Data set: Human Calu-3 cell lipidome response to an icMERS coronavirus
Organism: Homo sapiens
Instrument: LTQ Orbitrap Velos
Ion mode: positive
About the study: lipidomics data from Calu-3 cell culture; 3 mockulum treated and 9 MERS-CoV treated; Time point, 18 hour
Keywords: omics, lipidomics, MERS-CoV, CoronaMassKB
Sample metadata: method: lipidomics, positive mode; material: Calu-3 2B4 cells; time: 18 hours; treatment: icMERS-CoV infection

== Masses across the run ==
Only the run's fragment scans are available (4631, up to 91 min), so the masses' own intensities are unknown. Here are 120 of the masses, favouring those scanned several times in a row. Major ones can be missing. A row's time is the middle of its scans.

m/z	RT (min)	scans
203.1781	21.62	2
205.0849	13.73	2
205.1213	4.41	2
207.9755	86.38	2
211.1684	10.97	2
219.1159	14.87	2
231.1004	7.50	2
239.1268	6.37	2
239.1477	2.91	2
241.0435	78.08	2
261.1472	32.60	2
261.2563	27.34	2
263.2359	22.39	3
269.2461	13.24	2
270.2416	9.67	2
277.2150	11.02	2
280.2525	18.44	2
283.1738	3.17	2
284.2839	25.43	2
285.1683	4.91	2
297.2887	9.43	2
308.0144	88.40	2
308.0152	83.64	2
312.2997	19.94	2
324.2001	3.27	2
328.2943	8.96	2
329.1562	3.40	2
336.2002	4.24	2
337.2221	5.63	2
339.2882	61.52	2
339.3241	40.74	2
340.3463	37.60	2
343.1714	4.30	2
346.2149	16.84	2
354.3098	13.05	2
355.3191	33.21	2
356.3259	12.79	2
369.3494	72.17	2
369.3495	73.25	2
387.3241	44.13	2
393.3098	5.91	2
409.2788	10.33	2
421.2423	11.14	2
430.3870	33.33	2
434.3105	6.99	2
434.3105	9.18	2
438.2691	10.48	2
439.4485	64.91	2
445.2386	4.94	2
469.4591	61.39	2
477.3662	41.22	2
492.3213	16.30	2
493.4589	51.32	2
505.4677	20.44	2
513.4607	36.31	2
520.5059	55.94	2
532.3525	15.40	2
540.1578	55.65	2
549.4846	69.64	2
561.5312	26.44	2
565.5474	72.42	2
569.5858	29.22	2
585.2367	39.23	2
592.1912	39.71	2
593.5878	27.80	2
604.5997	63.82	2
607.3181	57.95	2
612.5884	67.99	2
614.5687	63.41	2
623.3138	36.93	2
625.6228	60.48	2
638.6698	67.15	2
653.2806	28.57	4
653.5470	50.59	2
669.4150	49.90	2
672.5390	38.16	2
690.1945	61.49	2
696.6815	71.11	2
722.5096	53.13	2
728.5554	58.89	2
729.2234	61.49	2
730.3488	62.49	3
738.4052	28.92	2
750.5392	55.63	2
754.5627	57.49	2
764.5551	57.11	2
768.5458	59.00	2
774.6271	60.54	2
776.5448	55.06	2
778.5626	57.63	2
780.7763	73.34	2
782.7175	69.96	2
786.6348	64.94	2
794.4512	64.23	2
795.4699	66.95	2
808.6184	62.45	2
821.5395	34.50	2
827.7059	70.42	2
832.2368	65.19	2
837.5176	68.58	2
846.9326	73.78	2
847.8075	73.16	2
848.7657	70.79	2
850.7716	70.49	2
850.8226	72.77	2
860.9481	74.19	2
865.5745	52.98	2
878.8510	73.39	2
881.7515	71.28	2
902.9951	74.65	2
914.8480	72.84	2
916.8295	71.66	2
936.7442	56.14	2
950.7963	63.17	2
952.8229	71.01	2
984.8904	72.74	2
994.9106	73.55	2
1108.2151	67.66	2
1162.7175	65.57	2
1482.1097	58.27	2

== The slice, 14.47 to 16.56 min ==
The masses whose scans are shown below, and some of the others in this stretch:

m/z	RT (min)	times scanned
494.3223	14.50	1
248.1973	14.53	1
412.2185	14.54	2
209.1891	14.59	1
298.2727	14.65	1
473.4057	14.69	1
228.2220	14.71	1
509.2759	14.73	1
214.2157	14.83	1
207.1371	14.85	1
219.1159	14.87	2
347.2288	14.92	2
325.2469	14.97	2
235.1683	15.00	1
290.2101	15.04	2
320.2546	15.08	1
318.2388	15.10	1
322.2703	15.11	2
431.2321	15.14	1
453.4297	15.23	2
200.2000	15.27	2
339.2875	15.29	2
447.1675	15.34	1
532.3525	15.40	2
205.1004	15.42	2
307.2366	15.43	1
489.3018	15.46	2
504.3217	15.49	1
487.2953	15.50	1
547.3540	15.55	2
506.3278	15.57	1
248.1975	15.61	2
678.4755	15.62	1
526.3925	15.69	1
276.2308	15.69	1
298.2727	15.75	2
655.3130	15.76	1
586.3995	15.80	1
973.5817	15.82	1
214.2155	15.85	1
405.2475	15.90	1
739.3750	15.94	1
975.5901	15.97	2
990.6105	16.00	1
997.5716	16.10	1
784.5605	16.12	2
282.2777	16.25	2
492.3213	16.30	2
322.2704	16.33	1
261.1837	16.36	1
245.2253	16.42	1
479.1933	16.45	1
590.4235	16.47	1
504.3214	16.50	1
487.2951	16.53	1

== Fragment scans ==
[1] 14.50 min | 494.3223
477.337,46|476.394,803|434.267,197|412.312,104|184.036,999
Best ion formula, uncertain: C24H49NO7P+. (p = 0.55).
Fragment ions: m/z 434.267 C21H41NO6P+ (loss of C3H8O) | m/z 184.036 C4H11NO5P+

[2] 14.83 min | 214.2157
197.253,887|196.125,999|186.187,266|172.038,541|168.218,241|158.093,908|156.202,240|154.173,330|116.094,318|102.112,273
Best ion formula, uncertain: C13H28NO+. This scan alone may not settle the call. Some main peaks are unassigned, so the spectrum may be mixed.

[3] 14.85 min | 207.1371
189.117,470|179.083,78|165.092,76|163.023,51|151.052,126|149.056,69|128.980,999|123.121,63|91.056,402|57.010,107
Composition C13H19O2+; not identified further. This scan alone may not settle the call. Some main peaks are unassigned, so the spectrum may be mixed.

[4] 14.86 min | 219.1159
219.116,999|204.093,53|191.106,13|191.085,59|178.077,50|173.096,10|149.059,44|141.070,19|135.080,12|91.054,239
Best ion formula, uncertain: C17H15+. (p = 0.51).
Fragment ions: m/z 219.116 C17H15+ (precursor) | m/z 204.093 C16H12+• | m/z 191.085 C15H11+ (loss of C2H4) | m/z 178.077 C14H10+• | m/z 141.070 C11H9+ (loss of C6H6) | m/z 91.054 C7H7+ (loss of C10H8)
Chance of each structure for C17H16O [M+H-H2O]+: OCC12CCC(c3ccccc31)c1ccccc12, p=0.16 | 2-benzhydrylidenecyclobutan-1-ol, OC1CCC1=C(c1ccccc1)c1ccccc1, p=0.04 | OCC1CC2c3ccccc3C1c1ccccc12, p=0.03 | none of these, p=0.77

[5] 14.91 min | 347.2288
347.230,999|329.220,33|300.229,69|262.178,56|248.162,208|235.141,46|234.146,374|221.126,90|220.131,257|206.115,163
Best ion formula, uncertain: C18H32N2NaO3+. (p = 0.56).
Fragment ions: m/z 347.230 C18H32N2NaO3+ (precursor) | m/z 329.220 C18H30N2NaO2+ (loss of H2O) | m/z 262.178 C14H25NNaO2+ (loss of C4H7NO) | m/z 248.162 C13H23NNaO2+ (loss of C5H9NO) | m/z 235.141 C11H20N2NaO2+ (loss of C7H12O) | m/z 234.146 C12H21NNaO2+ (loss of C6H11NO) | m/z 221.126 C10H18N2NaO2+ (loss of C8H14O) | m/z 220.131 C11H19NNaO2+ (loss of C7H13NO) | m/z 206.115 C10H17NNaO2+ (loss of C8H15NO)

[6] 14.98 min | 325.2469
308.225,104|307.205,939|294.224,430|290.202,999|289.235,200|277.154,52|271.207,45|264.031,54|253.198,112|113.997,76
Best ion formula, uncertain: C18H33N2O3+. Some main peaks are unassigned, so the spectrum may be mixed.

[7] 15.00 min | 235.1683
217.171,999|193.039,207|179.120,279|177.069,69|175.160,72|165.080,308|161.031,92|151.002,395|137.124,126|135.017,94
Composition C15H23O2+; not identified further. This scan alone may not settle the call. Some main peaks are unassigned, so the spectrum may be mixed.

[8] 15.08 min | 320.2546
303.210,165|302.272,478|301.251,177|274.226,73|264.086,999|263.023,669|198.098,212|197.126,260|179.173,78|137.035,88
Best ion formula, uncertain: C18H35NNaO2+. This ion alone may not settle the call.

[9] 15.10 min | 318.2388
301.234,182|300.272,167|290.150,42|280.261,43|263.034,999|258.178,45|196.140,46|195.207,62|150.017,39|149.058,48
Composition C18H33NNaO2+; not identified further. This ion alone may not settle the call. Some main peaks are unassigned, so the spectrum may be mixed.

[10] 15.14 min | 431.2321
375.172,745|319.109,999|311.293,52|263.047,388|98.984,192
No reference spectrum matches. Candidate ion formulas, none certain: C25H36O4P+ 0.38. Neutral losses: C4H8 to 375.172.

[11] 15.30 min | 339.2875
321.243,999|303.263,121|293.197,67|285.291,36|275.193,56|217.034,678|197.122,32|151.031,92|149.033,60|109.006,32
Composition C21H39O3+; not identified further. This scan alone may not settle the call. Some main peaks are unassigned, so the spectrum may be mixed.

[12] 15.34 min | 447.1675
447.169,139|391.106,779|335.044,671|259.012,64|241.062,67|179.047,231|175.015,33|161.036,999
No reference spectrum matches. Candidate ion formulas, none certain: C20H33O7P2+ 0.38; C25H29NaO4P+ 0.10. Neutral losses: C4H8 to 391.106.

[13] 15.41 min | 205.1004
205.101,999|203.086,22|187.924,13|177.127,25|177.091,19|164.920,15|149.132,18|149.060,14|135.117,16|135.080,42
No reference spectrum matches. Formula: undetermined.

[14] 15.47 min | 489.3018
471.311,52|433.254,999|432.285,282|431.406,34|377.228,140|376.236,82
Best ion formula, uncertain: C29H44O4P+. What was isolated is the M+2 isotope of that ion.

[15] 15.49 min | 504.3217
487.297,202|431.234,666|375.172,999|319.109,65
Best ion formula, uncertain: C29H47NO4P+. (p = 0.59).
Fragment ions: m/z 487.297 C29H44O4P+ (loss of NH3) | m/z 431.234 C25H36O4P+ (loss of C4H11N) | m/z 375.172 C21H28O4P+ (loss of C8H19N) | m/z 319.109 C17H20O4P+ (loss of C12H27N)
Chance of each structure for C29H43O4P [M+NH4]+: CC(C)(C)c1cc2c(c(C(C)(C)C)c1)OP(=O)(O)Oc1c(cc(C(C)(C)C)cc1C(C)(C)C)C2, p=0.47 | none of these, p=0.53

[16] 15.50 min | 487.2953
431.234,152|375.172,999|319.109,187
Tentatively CC(C)(C)c1cc2c(c(C(C)(C)C)c1)OP(=O)(O)Oc1c(cc(C(C)(C)C)cc1C(C)(C)C)C2 (C29H43O4P, [M+H]+). (p = 0.54). Likely class: Organic phosphoric acids and derivatives.
Fragment ions: m/z 431.234 C25H36O4P+ (loss of C4H8) | m/z 375.172 C21H28O4P+ (loss of C8H16) | m/z 319.109 C17H20O4P+ (loss of C12H24)
Chance of each structure for C29H43O4P [M+H]+: CC(C)(C)c1cc2c(c(C(C)(C)C)c1)OP(=O)(O)Oc1c(cc(C(C)(C)C)cc1C(C)(C)C)C2, p=0.54 | CC(C)(C)c1ccc2c(C(C)(C)C)c1Cc1c(C(C)(C)C)ccc(c1C(C)(C)C)OP(=O)(O)O2, p=0.04 | COP1(=O)Oc2c(cc(C(C)(C)C)cc2C(C)(C)C)-c2cc(C(C)(C)C)cc(C(C)(C)C)c2O1, p=0.04 | CC(C)(C)c1cc2c(c(C(C)(C)C)c1)Cc1c(cc(C(C)(C)C)cc1C(C)(C)C)OP(=O)(O)O2, p=0.04 | none of these, p=0.34

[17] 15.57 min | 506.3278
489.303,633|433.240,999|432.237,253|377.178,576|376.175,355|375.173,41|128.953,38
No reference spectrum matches. Candidate ion formulas, none certain: C29H48NO4S+ 0.59. If C29H48NO4S+: peaks explained: 489.303 C29H45O4S+, 433.240 C25H37O4S+, 377.178 C21H29O4S+. Neutral losses: NH3 to 489.303.

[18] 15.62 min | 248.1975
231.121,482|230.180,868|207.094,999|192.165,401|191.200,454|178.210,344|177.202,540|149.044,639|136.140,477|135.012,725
Best ion formula, uncertain: C14H27NNaO+. This ion alone may not settle the call. Some main peaks are unassigned, so the spectrum may be mixed.

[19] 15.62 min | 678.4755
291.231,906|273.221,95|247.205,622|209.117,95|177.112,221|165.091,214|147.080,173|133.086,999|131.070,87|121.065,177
[M+NH4]+ of C35H64O11; a weak lead is CCCCCCCCCc1ccc(OCCOCCOCCOCCOCCOCCOCCOCCOCCOCCO)cc1 or something close to it. (p = 0.53). Likely class: Phenol ethers.
Fragment ions: m/z 291.231 C19H31O2+ | m/z 273.221 C19H29O+ | m/z 247.205 C17H27O+ | m/z 209.117 C12H17O3+ | m/z 177.112 C8H17O4+ | m/z 165.091 C10H13O2+ | m/z 147.080 C10H11O+ | m/z 133.086 C6H13O3+ | m/z 131.070 C6H11O3+ | m/z 121.065 C8H9O+
Chance of each structure for C35H64O11 [M+NH4]+: CCCCCCCCCc1ccc(OCCOCCOCCOCCOCCOCCOCCOCCOCCOCCO)cc1, p=0.34 | CC(C)CC(C)CC(C)c1ccc(OCCOCCOCCOCCOCCOCCOCCOCCOCCOCCO)cc1, p=0.06 | CCC(C)CCC(CC)c1ccc(OCCOCCOCCOCCOCCOCCOCCOCCOCCOCCO)cc1, p=0.06 | CCCCCCC(C)(C)c1ccc(OCCOCCOCCOCCOCCOCCOCCOCCOCCOCCO)cc1, p=0.04 | CC(C)CCCCCCc1ccc(OCCOCCOCCOCCOCCOCCOCCOCCOCCOCCO)cc1, p=0.03 | none of these, p=0.47

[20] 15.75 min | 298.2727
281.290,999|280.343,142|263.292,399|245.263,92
Best ion formula, uncertain: C18H36NO2+. Some main peaks are unassigned, so the spectrum may be mixed.

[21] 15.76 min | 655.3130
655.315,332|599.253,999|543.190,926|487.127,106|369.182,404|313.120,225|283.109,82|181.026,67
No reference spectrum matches. Candidate ion formulas, none certain: C33H53O9P2+ 0.32; C40H44N2NaO5+ 0.19. Neutral losses: C4H8 to 599.253.

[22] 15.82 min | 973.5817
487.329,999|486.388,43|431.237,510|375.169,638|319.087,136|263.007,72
Best ion formula, uncertain: C58H87O8P2+. This scan alone may not settle the call. (p = 0.82).
Fragment ions: m/z 487.329 C23H53O6P2+ | m/z 431.237 C32H31O+ | m/z 375.169 C14H33O7P2+

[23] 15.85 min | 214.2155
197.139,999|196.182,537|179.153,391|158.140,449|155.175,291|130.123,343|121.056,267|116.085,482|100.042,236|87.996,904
Best ion formula, uncertain: C13H28NO+. Some main peaks are unassigned, so the spectrum may be mixed.

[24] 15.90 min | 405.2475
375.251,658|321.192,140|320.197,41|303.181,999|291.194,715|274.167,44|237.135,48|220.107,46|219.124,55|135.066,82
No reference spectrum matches. Candidate ion formulas, none certain: C21H33N4O4+ 0.39. By mass alone: 135.066 C6H7N4+.

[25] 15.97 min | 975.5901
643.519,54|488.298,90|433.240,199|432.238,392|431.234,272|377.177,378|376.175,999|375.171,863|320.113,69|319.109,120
Best ion formula, uncertain: C58H87O8P2+. What was isolated is the M+2 isotope of that ion. (p = 0.72)

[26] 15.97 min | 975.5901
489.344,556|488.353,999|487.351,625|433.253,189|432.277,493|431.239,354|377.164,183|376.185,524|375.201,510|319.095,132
Best ion formula, uncertain: C58H87O8P2+. What was isolated is the M+2 isotope of that ion.

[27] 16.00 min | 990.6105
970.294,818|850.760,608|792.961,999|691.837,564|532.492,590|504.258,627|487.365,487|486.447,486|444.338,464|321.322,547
Best ion formula, uncertain: C58H90NO8P2+. This ion alone may not settle the call. Some main peaks are unassigned, so the spectrum may be mixed.

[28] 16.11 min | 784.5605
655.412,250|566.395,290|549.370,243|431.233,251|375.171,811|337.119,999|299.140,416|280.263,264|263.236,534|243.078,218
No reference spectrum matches. Formula: undetermined.

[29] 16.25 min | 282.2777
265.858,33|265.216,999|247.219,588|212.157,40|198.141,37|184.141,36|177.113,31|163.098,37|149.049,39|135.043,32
Composition C18H36NO+; not identified further. This scan alone may not settle the call. Some main peaks are unassigned, so the spectrum may be mixed.

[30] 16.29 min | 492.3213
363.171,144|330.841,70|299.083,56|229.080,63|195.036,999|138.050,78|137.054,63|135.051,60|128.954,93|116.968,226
Best ion formula, uncertain: C28H47NO4P+. This ion alone may not settle the call. (p = 0.76).
Fragment ions: m/z 363.171 C20H28O4P+ (loss of C8H19N)

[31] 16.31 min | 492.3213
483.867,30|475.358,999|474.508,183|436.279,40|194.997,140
Best ion formula, uncertain: C28H47NO4P+. This ion alone may not settle the call. Some main peaks are unassigned, so the spectrum may be mixed.

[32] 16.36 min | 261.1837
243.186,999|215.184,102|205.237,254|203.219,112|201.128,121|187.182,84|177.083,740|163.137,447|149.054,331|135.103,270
Best ion formula, uncertain: C17H25O2+. This scan alone may not settle the call. Some main peaks are unassigned, so the spectrum may be mixed.

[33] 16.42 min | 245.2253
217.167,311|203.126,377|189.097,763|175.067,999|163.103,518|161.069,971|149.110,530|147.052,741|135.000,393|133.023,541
Composition C18H29+; not identified further. This scan alone may not settle the call. Some main peaks are unassigned, so the spectrum may be mixed.

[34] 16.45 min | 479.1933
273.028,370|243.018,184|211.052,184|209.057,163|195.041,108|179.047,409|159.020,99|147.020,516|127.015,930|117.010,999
Likely formula C21H36O8P2 ([M+H]+, ion C21H37O8P2+). (p = 0.80).
Fragment ions: m/z 273.028 C7H15O7P2+ | m/z 243.018 C6H13O6P2+ | m/z 211.052 C10H12O3P+ | m/z 209.057 C7H14O5P+ | m/z 195.041 C6H12O5P+ | m/z 179.047 C6H12O4P+ | m/z 159.020 C6H8O3P+ | m/z 147.020 C5H8O3P+ | m/z 127.015 C2H8O4P+
Chance of each structure for C21H36O8P2 [M+H]+: COP(=O)(OC)OCC1(CO)COP(Oc2ccc(C(C)(C)C)cc2C(C)(C)C)OC1 (in silico), p=0.13 | none of these, p=0.87

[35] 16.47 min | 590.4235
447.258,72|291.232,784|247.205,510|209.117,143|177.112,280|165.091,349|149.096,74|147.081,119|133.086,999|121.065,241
[M+NH4]+ of C31H56O9; a weak lead is CCCCCCCCCc1ccc(OCCOCCOCCOCCOCCOCCOCCOCCO)cc1 or something close to it. (p = 0.52).
Fragment ions: m/z 447.258 C22H39O9+ (loss of C9H21N) | m/z 291.232 C19H31O2+ | m/z 247.205 C17H27O+ | m/z 209.117 C12H17O3+ | m/z 165.091 C10H13O2+ | m/z 149.096 C10H13O+ | m/z 147.081 C10H11O+ | m/z 121.065 C8H9O+
Chance of each structure for C31H56O9 [M+NH4]+: CCCCCCCCCc1ccc(OCCOCCOCCOCCOCCOCCOCCOCCO)cc1, p=0.32 | CCCCCCC(C)(C)c1ccc(OCCOCCOCCOCCOCCOCCOCCOCCO)cc1, p=0.06 | CCC(C)CCC(CC)c1ccc(OCCOCCOCCOCCOCCOCCOCCOCCO)cc1, p=0.04 | CCCCC(CCCC)c1ccc(OCCOCCOCCOCCOCCOCCOCCOCCO)cc1, p=0.04 | CCCCCC(C)(CC)c1ccc(OCCOCCOCCOCCOCCOCCOCCOCCO)cc1, p=0.03 | none of these, p=0.51

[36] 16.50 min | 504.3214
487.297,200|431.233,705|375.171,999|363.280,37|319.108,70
Best ion formula, uncertain: C29H47NO4P+. (p = 0.59).
Fragment ions: m/z 487.297 C29H44O4P+ (loss of NH3) | m/z 431.233 C25H36O4P+ (loss of C4H11N) | m/z 375.171 C21H28O4P+ (loss of C8H19N) | m/z 319.108 C17H20O4P+ (loss of C12H27N)
Chance of each structure for C29H43O4P [M+NH4]+: CC(C)(C)c1cc2c(c(C(C)(C)C)c1)OP(=O)(O)Oc1c(cc(C(C)(C)C)cc1C(C)(C)C)C2, p=0.47 | none of these, p=0.53

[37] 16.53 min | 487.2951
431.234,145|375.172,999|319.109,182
Tentatively CC(C)(C)c1cc2c(c(C(C)(C)C)c1)OP(=O)(O)Oc1c(cc(C(C)(C)C)cc1C(C)(C)C)C2 (C29H43O4P, [M+H]+). (p = 0.54). Likely class: Organic phosphoric acids and derivatives.
Fragment ions: m/z 431.234 C25H36O4P+ (loss of C4H8) | m/z 375.172 C21H28O4P+ (loss of C8H16) | m/z 319.109 C17H20O4P+ (loss of C12H24)
Chance of each structure for C29H43O4P [M+H]+: CC(C)(C)c1cc2c(c(C(C)(C)C)c1)OP(=O)(O)Oc1c(cc(C(C)(C)C)cc1C(C)(C)C)C2, p=0.54 | CC(C)(C)c1ccc2c(C(C)(C)C)c1Cc1c(C(C)(C)C)ccc(c1C(C)(C)C)OP(=O)(O)O2, p=0.04 | COP1(=O)Oc2c(cc(C(C)(C)C)cc2C(C)(C)C)-c2cc(C(C)(C)C)cc(C(C)(C)C)c2O1, p=0.04 | CC(C)(C)c1cc2c(c(C(C)(C)C)c1)Cc1c(cc(C(C)(C)C)cc1C(C)(C)C)OP(=O)(O)O2, p=0.04 | none of these, p=0.34

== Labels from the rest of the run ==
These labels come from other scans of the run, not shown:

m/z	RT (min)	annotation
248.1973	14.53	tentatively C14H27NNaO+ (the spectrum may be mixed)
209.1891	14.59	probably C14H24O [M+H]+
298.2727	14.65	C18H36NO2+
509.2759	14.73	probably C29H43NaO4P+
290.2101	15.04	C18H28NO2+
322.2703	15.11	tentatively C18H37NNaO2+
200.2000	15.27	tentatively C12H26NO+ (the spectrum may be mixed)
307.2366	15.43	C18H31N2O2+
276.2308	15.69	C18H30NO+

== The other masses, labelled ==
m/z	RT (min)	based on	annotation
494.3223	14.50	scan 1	tentatively C24H49NO7P+
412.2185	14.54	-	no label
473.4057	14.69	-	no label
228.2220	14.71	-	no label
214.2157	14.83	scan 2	tentatively C13H28NO+ (the spectrum may be mixed)
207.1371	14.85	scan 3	probably C13H19O2+ (the spectrum may be mixed)
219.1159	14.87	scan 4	tentatively C17H15+
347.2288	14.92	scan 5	tentatively C18H32N2NaO3+
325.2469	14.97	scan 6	tentatively C18H33N2O3+ (the spectrum may be mixed)
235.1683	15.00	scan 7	probably C15H23O2+ (the spectrum may be mixed)
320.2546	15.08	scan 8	tentatively C18H35NNaO2+
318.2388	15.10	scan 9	probably C18H33NNaO2+ (the spectrum may be mixed)
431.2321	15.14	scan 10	no label
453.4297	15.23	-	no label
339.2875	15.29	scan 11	probably C21H39O3+ (the spectrum may be mixed)
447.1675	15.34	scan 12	no label
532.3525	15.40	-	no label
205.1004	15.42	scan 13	no label
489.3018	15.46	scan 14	perhaps an isotope peak of C29H44O4P+
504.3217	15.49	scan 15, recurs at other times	tentatively C29H47NO4P+ (perhaps background, or a peak's tail)
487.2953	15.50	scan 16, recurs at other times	tentatively CC(C)(C)c1cc2c(c(C(C)(C)C)c1)OP(=O)(O)Oc1c(cc(C(C)(C)C)cc1C(C)(C)C)C2, C29H43O4P [M+H]+, usually a lab contaminant (perhaps background, or a peak's tail)
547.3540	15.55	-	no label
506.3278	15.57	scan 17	no label
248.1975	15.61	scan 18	tentatively C14H27NNaO+ (the spectrum may be mixed)
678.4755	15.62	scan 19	tentatively CCCCCCCCCc1ccc(OCCOCCOCCOCCOCCOCCOCCOCCOCCOCCO)cc1 or an isomer, C35H64O11 [M+NH4]+, usually a lab contaminant
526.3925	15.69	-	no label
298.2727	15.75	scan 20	tentatively C18H36NO2+ (the spectrum may be mixed)
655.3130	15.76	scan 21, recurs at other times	no label (perhaps background, or a peak's tail)
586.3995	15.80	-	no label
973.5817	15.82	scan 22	tentatively C58H87O8P2+
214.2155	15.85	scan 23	tentatively C13H28NO+ (the spectrum may be mixed)
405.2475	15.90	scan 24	no label
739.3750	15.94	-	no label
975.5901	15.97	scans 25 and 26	perhaps an isotope peak of C58H87O8P2+
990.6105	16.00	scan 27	tentatively C58H90NO8P2+ (the spectrum may be mixed)
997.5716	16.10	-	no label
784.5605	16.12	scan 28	no label
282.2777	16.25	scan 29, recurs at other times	probably C18H36NO+ (the spectrum may be mixed) (perhaps background, or a peak's tail)
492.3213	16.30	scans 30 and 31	tentatively C28H47NO4P+
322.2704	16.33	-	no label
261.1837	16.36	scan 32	tentatively C17H25O2+ (the spectrum may be mixed)
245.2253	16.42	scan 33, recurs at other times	probably C18H29+ (the spectrum may be mixed) (perhaps background, or a peak's tail)
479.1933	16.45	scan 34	probably C21H36O8P2 [M+H]+
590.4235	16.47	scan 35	tentatively CCCCCCCCCc1ccc(OCCOCCOCCOCCOCCOCCOCCOCCO)cc1 or an isomer, C31H56O9 [M+NH4]+, usually a lab contaminant
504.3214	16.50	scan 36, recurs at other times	tentatively C29H47NO4P+ (perhaps background, or a peak's tail)
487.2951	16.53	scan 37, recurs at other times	tentatively CC(C)(C)c1cc2c(c(C(C)(C)C)c1)OP(=O)(O)Oc1c(cc(C(C)(C)C)cc1C(C)(C)C)C2, C29H43O4P [M+H]+, usually a lab contaminant (perhaps background, or a peak's tail)